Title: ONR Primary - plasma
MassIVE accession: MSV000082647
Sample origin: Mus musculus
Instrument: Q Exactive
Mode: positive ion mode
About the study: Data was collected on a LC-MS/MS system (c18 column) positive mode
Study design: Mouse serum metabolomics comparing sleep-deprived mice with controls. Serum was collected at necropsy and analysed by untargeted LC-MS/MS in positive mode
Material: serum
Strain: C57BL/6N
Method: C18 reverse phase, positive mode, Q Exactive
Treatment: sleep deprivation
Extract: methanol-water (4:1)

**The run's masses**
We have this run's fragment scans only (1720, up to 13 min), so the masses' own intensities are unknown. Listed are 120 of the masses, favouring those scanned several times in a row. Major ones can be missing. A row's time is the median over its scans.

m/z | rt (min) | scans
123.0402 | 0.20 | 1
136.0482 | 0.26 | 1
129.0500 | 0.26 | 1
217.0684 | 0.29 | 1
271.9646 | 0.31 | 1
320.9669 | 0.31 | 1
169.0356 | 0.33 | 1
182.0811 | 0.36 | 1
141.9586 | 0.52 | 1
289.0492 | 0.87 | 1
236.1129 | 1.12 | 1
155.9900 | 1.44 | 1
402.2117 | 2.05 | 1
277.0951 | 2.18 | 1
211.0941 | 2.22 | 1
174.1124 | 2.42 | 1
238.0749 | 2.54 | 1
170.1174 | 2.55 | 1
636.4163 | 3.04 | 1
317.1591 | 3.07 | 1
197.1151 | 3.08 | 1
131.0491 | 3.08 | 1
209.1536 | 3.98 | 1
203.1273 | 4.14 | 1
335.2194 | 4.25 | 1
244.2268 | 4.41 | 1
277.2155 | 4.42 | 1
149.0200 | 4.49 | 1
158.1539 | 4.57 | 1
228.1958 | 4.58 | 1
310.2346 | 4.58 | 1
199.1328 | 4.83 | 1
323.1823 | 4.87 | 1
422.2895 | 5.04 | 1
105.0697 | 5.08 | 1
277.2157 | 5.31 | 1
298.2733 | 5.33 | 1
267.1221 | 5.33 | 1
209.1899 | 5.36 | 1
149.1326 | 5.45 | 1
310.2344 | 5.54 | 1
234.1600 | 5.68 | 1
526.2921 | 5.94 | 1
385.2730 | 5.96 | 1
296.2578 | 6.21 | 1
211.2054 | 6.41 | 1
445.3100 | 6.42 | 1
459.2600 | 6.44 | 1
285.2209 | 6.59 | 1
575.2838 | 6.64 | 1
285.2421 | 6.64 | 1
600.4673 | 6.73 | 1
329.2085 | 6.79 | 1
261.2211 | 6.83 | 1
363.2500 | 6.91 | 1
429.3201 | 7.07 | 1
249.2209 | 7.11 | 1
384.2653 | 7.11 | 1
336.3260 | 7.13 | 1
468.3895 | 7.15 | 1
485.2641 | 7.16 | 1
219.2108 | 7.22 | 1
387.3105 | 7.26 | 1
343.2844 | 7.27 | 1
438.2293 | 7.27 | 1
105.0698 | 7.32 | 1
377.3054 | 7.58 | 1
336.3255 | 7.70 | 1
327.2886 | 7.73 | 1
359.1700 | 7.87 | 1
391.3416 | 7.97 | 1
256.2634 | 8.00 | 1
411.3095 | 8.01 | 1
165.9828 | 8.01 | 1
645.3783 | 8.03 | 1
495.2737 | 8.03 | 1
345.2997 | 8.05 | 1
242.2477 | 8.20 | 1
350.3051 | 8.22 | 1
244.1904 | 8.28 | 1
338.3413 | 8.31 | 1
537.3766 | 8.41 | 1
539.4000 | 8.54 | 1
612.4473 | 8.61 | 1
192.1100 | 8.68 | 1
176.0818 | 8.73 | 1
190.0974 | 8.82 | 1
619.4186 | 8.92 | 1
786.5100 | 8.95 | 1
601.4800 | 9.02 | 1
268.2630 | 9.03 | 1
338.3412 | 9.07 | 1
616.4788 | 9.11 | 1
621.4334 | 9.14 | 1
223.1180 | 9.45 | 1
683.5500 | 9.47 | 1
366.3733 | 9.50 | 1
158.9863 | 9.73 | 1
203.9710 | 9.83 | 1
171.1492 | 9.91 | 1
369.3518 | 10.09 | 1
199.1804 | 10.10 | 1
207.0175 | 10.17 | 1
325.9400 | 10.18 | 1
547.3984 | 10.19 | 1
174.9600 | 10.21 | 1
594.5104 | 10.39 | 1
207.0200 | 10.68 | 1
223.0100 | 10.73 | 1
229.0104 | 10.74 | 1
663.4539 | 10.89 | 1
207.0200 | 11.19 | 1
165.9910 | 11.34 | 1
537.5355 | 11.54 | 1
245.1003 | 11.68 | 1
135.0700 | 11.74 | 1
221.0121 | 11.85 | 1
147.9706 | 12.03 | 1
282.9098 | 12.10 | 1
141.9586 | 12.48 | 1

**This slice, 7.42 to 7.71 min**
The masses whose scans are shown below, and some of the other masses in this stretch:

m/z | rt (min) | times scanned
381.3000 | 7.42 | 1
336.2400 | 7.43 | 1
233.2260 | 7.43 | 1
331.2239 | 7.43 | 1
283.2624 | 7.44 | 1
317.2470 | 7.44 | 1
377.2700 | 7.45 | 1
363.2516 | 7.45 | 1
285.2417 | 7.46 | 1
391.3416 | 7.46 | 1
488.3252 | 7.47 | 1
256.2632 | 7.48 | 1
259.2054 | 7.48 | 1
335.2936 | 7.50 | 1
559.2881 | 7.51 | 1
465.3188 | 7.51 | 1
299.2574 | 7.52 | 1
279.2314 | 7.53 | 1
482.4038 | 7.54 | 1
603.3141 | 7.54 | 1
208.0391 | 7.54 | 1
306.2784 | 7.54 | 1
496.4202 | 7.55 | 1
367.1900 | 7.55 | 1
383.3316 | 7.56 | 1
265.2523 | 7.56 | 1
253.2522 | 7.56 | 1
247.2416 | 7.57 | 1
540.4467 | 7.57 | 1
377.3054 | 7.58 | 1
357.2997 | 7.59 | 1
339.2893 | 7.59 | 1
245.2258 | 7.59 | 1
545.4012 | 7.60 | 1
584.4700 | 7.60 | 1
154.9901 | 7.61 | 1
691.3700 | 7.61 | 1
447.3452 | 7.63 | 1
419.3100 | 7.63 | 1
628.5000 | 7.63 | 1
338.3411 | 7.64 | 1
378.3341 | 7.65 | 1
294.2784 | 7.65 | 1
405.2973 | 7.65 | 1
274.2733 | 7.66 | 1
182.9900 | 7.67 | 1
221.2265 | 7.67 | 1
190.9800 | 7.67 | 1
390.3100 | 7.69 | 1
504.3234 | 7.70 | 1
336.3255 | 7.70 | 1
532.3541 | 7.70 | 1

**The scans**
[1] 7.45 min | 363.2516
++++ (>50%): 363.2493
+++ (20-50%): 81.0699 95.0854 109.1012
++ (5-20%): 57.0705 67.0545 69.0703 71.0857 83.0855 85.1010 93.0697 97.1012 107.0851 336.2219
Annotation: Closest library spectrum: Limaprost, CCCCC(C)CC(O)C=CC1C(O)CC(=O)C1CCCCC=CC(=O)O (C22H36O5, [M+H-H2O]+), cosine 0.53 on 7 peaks; too weak to name it. Ranked ion formulas (unconfirmed): C22H35O4+ 0.57. Under C22H35O4+: assigned product ions: 109.1012 C8H13+, 107.0851 C8H11+, 97.1012 C7H13+, 95.0854 C7H11+, 93.0697 C7H9+, 85.1010 C6H13+, 83.0855 C6H11+, 81.0699 C6H9+, 71.0857 C5H11+, 69.0703 C5H9+, 67.0545 C5H7+, 57.0705 C4H9+.

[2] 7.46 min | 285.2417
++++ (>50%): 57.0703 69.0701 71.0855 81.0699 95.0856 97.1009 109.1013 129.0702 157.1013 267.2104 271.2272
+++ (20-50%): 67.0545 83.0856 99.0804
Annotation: Tentative composition C17H33O3+. Confidence 0.72.
Peak assignments: 271.2272 = C16H31O3+ loss of CH2; 109.1013 = C8H13+; 99.0804 = C6H11O+; 97.1009 = C7H13+; 95.0856 = C7H11+; 83.0856 = C6H11+; 81.0699 = C6H9+; 71.0855 = C5H11+; 69.0701 = C5H9+; 67.0545 = C5H7+; 57.0703 = C4H9+

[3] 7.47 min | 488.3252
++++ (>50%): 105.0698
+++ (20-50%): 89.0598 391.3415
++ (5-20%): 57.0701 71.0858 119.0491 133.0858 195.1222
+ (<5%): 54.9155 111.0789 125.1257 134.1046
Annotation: [M+NH4]+ of C22H46O8S; a weak lead is CCCCCCCCCCCCCCOCCOCCOCCOCCOS(=O)(=O)O or something close to it. Confidence 0.66. Likely class: Organic sulfuric acids and derivatives. A better scan would help confirm this.
Peak assignments: 391.3415 = C22H47O5+ loss of H3NO3S; 195.1222 = C8H19O5+; 133.0858 = C6H13O3+; 119.0491 = C8H7O+; 105.0698 = C8H9+; 89.0598 = C4H9O2+; 71.0858 = C5H11+; 57.0701 = C4H9+

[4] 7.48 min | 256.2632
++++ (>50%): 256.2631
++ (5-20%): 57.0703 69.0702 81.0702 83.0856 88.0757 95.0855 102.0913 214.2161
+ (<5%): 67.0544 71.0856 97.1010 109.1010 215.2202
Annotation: [M+H]+ of C16H33NO; a weak lead is amylamine-C11:0, CCCCCCCCCCC(=O)NCCCCC or something close to it. Confidence 0.54.
Peak assignments: 256.2631 = C16H34NO+ (precursor); 214.2161 = C13H28NO+ loss of C3H6; 109.1010 = C8H13+; 102.0913 = C5H12NO+; 97.1010 = C7H13+; 95.0855 = C7H11+; 88.0757 = C4H10NO+; 83.0856 = C6H11+; 81.0702 = C6H9+; 71.0856 = C5H11+; 69.0702 = C5H9+; 67.0544 = C5H7+; 57.0703 = C4H9+

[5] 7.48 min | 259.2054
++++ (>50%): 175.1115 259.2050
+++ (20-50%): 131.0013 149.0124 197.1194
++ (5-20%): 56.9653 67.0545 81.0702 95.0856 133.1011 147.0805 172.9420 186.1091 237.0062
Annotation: Likely Tonalide, CC(=O)c1cc2c(cc1C)C(C)(C)C(C)CC2(C)C (C18H26O, [M+H]+).

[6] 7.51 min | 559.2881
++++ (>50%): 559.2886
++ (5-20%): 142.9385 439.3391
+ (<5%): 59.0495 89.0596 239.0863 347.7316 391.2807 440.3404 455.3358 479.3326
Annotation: Losses from the precursor: SO3 to 479.3326. Low-mass fragments fit 89.0596 C4H9O2+, 59.0495 C3H7O+.

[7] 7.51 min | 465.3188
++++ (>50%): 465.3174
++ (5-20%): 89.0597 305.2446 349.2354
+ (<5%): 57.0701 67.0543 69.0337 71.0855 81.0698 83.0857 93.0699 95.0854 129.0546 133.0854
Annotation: Tentative composition C25H46NaO6+. A better scan would help confirm this. Confidence 0.70.
Peak assignments: 465.3174 = C25H46NaO6+ (precursor); 349.2354 = C19H34NaO4+; 305.2446 = C18H34NaO2+; 129.0546 = C6H9O3+; 95.0854 = C7H11+; 93.0699 = C7H9+; 83.0857 = C6H11+; 81.0698 = C6H9+; 71.0855 = C5H11+; 69.0337 = C4H5O+; 67.0543 = C5H7+; 57.0701 = C4H9+

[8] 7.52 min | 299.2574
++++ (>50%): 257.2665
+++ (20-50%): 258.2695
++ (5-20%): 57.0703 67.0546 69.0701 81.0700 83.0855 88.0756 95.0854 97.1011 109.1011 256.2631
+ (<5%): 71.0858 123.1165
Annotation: Ion formula C18H35O3+; adduct and structure open. Some main peaks are unassigned, so the spectrum may be mixed.

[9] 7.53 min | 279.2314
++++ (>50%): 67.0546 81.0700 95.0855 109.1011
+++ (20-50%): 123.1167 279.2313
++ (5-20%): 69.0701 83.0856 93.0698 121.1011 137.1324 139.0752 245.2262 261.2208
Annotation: Ion formula C18H31O2+; adduct and structure open. Confidence 1.00.
Peak assignments: 279.2313 = C18H31O2+ (precursor); 261.2208 = C18H29O+ loss of H2O; 139.0752 = C8H11O2+; 137.1324 = C10H17+; 123.1167 = C9H15+; 121.1011 = C9H13+; 109.1011 = C8H13+; 95.0855 = C7H11+; 93.0698 = C7H9+; 83.0856 = C6H11+; 81.0700 = C6H9+; 69.0701 = C5H9+; 67.0546 = C5H7+

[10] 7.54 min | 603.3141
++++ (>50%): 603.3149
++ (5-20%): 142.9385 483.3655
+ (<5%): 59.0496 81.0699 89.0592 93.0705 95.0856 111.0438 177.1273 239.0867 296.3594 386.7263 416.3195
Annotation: Low-mass fragments fit 111.0438 C6H7O2+, 95.0856 C7H11+, 93.0705 C7H9+, 89.0592 C4H9O2+, 81.0699 C6H9+, 59.0496 C3H7O+.

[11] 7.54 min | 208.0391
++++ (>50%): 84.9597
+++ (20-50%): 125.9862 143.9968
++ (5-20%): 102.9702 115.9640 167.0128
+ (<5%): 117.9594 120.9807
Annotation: Reads as calcium adduct ion (CaC7H10N3O2+). Confidence 0.80.

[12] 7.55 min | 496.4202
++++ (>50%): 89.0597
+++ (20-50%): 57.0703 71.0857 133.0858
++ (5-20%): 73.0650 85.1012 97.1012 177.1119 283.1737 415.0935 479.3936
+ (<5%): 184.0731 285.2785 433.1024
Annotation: [M+NH4]+ of C26H54O7; a weak lead is 3,6,9,12,15,18-Hexaoxadotriacontan-1-ol, CCCCCCCCCCCCCCOCCOCCOCCOCCOCCOCCO or something close to it. Confidence 0.58. Likely class: Organooxygen compounds.
Peak assignments: 479.3936 = C26H55O7+ loss of NH3; 97.1012 = C7H13+; 85.1012 = C6H13+; 73.0650 = C4H9O+; 71.0857 = C5H11+; 57.0703 = C4H9+

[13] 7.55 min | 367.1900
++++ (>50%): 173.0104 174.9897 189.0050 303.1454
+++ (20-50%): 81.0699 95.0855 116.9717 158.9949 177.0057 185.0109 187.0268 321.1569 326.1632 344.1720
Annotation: Low-mass fragments fit 95.0855 C7H11+, 81.0699 C6H9+.

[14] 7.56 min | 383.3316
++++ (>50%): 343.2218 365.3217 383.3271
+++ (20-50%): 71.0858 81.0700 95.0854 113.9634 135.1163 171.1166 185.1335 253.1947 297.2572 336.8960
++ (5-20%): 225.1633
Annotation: Losses from the precursor: H2O to 365.3217. Low-mass fragments fit 171.1166 C13H15+, 135.1163 C10H15+, 95.0854 C7H11+, 81.0700 C6H9+, 71.0858 C5H11+.

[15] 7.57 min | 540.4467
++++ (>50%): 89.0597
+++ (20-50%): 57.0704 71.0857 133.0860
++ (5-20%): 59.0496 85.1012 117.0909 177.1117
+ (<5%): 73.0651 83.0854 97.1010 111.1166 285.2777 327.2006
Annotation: [M+NH4]+ of C28H58O8; a weak lead is CCCCCCCCCCCCCCOCCOCCOCCOCCOCCOCCOCCO or something close to it. Confidence 0.52. Likely class: Organooxygen compounds.
Peak assignments: 117.0909 = C6H13O2+; 85.1012 = C6H13+; 71.0857 = C5H11+; 59.0496 = C3H7O+; 57.0704 = C4H9+
Structure candidates for C28H58O8 [M+NH4]+, most likely first: CCCCCCCCCCCCCCOCCOCCOCCOCCOCCOCCOCCO: 29%; CCCCCCCCCCCCOCC(C)OCC(C)OCCOCCOCCOCCOCCO: 17%; CCCCCCCCCCCCCOCC(C)OCCOCCOCCOCCOCCOCCO: 10%; not listed: 44%

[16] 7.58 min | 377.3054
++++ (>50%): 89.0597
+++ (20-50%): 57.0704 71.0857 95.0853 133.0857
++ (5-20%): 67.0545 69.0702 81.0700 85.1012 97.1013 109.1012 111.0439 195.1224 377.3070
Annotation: Ion formula C24H41O3+; adduct and structure open. Confidence 0.99.
Peak assignments: 377.3070 = C24H41O3+ (precursor); 111.0439 = C6H7O2+; 109.1012 = C8H13+; 97.1013 = C7H13+; 95.0853 = C7H11+; 85.1012 = C6H13+; 81.0700 = C6H9+; 71.0857 = C5H11+; 69.0702 = C5H9+; 67.0545 = C5H7+; 57.0704 = C4H9+

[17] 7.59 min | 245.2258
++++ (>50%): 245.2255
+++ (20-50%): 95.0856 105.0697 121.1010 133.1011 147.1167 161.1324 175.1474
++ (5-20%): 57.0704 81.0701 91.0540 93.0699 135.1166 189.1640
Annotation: Ion formula C18H29+; adduct and structure open. Possibly formed in the source. Confidence 1.00.
Peak assignments: 245.2255 = C18H29+ (precursor); 189.1640 = C14H21+ loss of C4H8; 175.1474 = C13H19+ loss of C5H10; 161.1324 = C12H17+ loss of C6H12; 147.1167 = C11H15+ loss of C7H14; 135.1166 = C10H15+; 133.1011 = C10H13+; 121.1010 = C9H13+; 105.0697 = C8H9+; 95.0856 = C7H11+; 93.0699 = C7H9+; 91.0540 = C7H7+; 81.0701 = C6H9+; 57.0704 = C4H9+

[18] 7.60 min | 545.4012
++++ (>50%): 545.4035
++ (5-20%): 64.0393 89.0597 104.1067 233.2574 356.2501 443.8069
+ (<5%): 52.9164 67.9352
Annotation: Elutes with scan 15, and together they fit one molecule, C28H58O8, as [M+NH4]+ there and [M+Na]+ here. The ion is then C28H58NaO8+.

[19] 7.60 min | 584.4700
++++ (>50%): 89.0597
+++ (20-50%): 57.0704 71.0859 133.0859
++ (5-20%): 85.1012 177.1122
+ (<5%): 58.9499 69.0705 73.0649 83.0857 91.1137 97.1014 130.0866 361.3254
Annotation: [M+NH4]+ of C30H62O9; a weak lead is CCCCCCCCCCCCCCOCCOCCOCCOCCOCCOCCOCCOCCO or something close to it. Confidence 0.60.
Peak assignments: 177.1122 = C8H17O4+; 133.0859 = C6H13O3+; 89.0597 = C4H9O2+; 85.1012 = C6H13+; 73.0649 = C4H9O+; 71.0859 = C5H11+; 57.0704 = C4H9+

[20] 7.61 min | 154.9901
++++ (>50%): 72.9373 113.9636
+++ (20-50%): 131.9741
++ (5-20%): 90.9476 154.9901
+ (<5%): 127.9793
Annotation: Reads as inorganic or metal-containing ion. Confidence 0.80.

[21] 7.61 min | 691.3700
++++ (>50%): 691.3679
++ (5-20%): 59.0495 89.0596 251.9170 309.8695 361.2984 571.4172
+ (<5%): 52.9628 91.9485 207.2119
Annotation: Low-mass fragments fit 89.0596 C4H9O2+, 59.0495 C3H7O+.

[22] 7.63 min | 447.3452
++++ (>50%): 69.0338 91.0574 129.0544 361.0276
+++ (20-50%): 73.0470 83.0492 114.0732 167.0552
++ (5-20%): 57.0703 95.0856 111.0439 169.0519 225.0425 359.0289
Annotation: Low-mass fragments fit 129.0544 C6H9O3+, 111.0439 C6H7O2+, 95.0856 C7H11+, 83.0492 C5H7O+, 69.0338 C4H5O+, 57.0703 C4H9+.

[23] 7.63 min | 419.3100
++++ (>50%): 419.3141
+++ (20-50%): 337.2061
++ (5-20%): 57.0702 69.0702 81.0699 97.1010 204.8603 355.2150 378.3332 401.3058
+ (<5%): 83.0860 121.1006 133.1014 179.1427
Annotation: Low-mass fragments fit 133.1014 C10H13+, 121.1006 C9H13+, 97.1010 C7H13+, 83.0860 C6H11+, 81.0699 C6H9+, 69.0702 C5H9+, 57.0702 C4H9+.

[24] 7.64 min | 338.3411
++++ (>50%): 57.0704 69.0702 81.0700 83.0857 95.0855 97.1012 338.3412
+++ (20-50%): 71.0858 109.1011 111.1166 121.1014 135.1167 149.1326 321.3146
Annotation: C22H44NO+; most likely C22H43NO as [M+H]+. No structure assigned. Confidence 0.94. Likely class: Fatty Acyls.
Peak assignments: 338.3412 = C22H44NO+ (precursor); 321.3146 = C22H41O+ loss of NH3; 149.1326 = C11H17+; 135.1167 = C10H15+; 121.1014 = C9H13+; 111.1166 = C8H15+; 109.1011 = C8H13+; 97.1012 = C7H13+; 95.0855 = C7H11+; 83.0857 = C6H11+; 81.0700 = C6H9+; 71.0858 = C5H11+; 69.0702 = C5H9+; 57.0704 = C4H9+

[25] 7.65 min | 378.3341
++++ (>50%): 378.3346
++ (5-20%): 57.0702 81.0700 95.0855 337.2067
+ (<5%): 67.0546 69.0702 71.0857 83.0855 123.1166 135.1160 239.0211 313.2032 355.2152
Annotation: Low-mass fragments fit 123.1166 C9H15+, 95.0855 C7H11+, 83.0855 C6H11+, 81.0700 C6H9+, 71.0857 C5H11+, 69.0702 C5H9+, 67.0546 C5H7+, 57.0702 C4H9+.

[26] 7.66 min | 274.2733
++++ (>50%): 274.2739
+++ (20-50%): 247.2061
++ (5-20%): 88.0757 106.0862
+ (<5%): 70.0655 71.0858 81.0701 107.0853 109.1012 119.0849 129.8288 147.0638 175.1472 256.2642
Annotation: Ion formula C16H36NO2+; adduct and structure open. Confidence 0.97.
Peak assignments: 274.2739 = C16H36NO2+ (precursor); 256.2642 = C16H34NO+ loss of H2O; 109.1012 = C8H13+; 107.0853 = C8H11+; 106.0862 = C4H12NO2+; 88.0757 = C4H10NO+; 81.0701 = C6H9+; 71.0858 = C5H11+; 70.0655 = C4H8N+

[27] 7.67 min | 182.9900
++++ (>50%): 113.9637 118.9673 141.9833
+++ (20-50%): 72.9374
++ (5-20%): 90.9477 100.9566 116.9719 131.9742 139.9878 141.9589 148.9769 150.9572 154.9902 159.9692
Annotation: Reads as inorganic or metal-containing ion. Confidence 0.80.

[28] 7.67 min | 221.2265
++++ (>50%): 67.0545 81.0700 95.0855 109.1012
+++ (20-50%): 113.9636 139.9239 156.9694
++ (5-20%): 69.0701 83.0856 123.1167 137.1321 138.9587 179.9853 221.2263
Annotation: Ion formula C16H29+; adduct and structure open. Confidence 0.95.
Peak assignments: 221.2263 = C16H29+ (precursor); 137.1321 = C10H17+ loss of C6H12; 123.1167 = C9H15+ loss of C7H14; 109.1012 = C8H13+; 95.0855 = C7H11+; 83.0856 = C6H11+; 81.0700 = C6H9+; 69.0701 = C5H9+; 67.0545 = C5H7+

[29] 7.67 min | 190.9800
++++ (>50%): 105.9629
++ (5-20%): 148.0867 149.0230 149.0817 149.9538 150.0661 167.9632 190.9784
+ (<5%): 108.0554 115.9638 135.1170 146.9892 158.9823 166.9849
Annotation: Reads as inorganic or metal-containing ion. A better scan would help confirm this. Confidence 0.78.

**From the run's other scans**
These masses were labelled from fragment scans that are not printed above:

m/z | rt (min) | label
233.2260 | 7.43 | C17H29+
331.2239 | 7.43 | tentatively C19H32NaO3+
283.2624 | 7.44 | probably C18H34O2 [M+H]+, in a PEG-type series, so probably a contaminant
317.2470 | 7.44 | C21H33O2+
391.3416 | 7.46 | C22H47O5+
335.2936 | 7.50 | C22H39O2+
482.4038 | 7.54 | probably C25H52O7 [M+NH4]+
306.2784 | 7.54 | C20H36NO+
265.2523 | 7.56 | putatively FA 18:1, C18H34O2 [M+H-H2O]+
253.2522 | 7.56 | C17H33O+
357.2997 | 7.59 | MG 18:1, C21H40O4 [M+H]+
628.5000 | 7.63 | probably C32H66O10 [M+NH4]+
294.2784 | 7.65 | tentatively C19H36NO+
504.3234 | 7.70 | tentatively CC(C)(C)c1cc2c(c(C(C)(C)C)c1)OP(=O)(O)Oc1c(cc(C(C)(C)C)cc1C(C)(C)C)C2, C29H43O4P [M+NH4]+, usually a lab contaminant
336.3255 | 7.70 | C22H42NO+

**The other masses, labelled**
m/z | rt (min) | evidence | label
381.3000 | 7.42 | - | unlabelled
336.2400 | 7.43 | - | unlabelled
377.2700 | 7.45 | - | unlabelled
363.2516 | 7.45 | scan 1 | unlabelled
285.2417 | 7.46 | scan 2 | tentatively C17H33O3+
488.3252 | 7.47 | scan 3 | tentatively CCCCCCCCCCCCCCOCCOCCOCCOCCOS(=O)(=O)O or an isomer, C22H46O8S [M+NH4]+, usually a lab contaminant
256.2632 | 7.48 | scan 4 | tentatively amylamine-C11:0 or an isomer, C16H33NO [M+H]+
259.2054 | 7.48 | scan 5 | likely Tonalide, C18H26O [M+H]+
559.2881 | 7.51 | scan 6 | unlabelled
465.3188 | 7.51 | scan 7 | tentatively C25H46NaO6+
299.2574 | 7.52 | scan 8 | probably C18H35O3+ (the spectrum may be mixed), in a PEG-type series, so probably a contaminant
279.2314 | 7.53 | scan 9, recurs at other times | C18H31O2+ (perhaps background, or a peak's tail)
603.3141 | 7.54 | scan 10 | unlabelled
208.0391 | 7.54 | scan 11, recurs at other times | probably a calcium adduct ion (perhaps background, or a peak's tail)
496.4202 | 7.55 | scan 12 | tentatively 3,6,9,12,15,18-Hexaoxadotriacontan-1-ol or an isomer, C26H54O7 [M+NH4]+, usually a lab contaminant
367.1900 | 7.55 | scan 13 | unlabelled
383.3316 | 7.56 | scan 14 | unlabelled
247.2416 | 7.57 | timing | probably [M+H-2H2O]+ of the molecule that gives 265.2523 (putatively FA 18:1)
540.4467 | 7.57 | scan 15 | tentatively CCCCCCCCCCCCCCOCCOCCOCCOCCOCCOCCOCCO or an isomer, C28H58O8 [M+NH4]+, usually a lab contaminant
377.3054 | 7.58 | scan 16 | C24H41O3+
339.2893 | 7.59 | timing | probably [M+H-H2O]+ of the molecule that gives 357.2997 (MG 18:1)
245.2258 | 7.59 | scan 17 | C18H29+
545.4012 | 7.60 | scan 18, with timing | probably [M+Na]+ of the molecule that gives 540.4467 (tentatively CCCCCCCCCCCCCCOCCOCCOCCOCCOCCOCCOCCO or an isomer), usually a lab contaminant
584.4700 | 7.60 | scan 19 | tentatively CCCCCCCCCCCCCCOCCOCCOCCOCCOCCOCCOCCOCCO or an isomer, C30H62O9 [M+NH4]+, usually a lab contaminant
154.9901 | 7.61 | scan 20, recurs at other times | probably an inorganic or metal-containing ion (perhaps background, or a peak's tail)
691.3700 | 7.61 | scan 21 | unlabelled
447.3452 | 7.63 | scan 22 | unlabelled
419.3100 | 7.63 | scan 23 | unlabelled
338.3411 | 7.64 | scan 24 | probably C22H43NO [M+H]+
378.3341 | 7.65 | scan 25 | unlabelled
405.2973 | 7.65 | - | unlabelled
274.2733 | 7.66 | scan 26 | C16H36NO2+
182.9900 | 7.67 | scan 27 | probably an inorganic or metal-containing ion
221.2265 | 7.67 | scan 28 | C16H29+
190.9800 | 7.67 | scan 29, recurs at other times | probably an inorganic or metal-containing ion (perhaps background, or a peak's tail)
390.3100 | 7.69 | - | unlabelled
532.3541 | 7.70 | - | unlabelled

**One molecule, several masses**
- At 7.56 min, 2 masses probably come from one molecule, putatively FA 18:1 (C18H34O2): 265.2523 [M+H-H2O]+ and 247.2416 [M+H-2H2O]+.
- At 7.57 min, 2 masses probably come from one molecule, tentatively CCCCCCCCCCCCCCOCCOCCOCCOCCOCCOCCOCCO or an isomer (C28H58O8), usually a lab contaminant: 540.4467 [M+NH4]+ and 545.4012 [M+Na]+.
- At 7.59 min, 2 masses probably come from one molecule, MG 18:1 (C21H40O4): 357.2997 [M+H]+ and 339.2893 [M+H-H2O]+.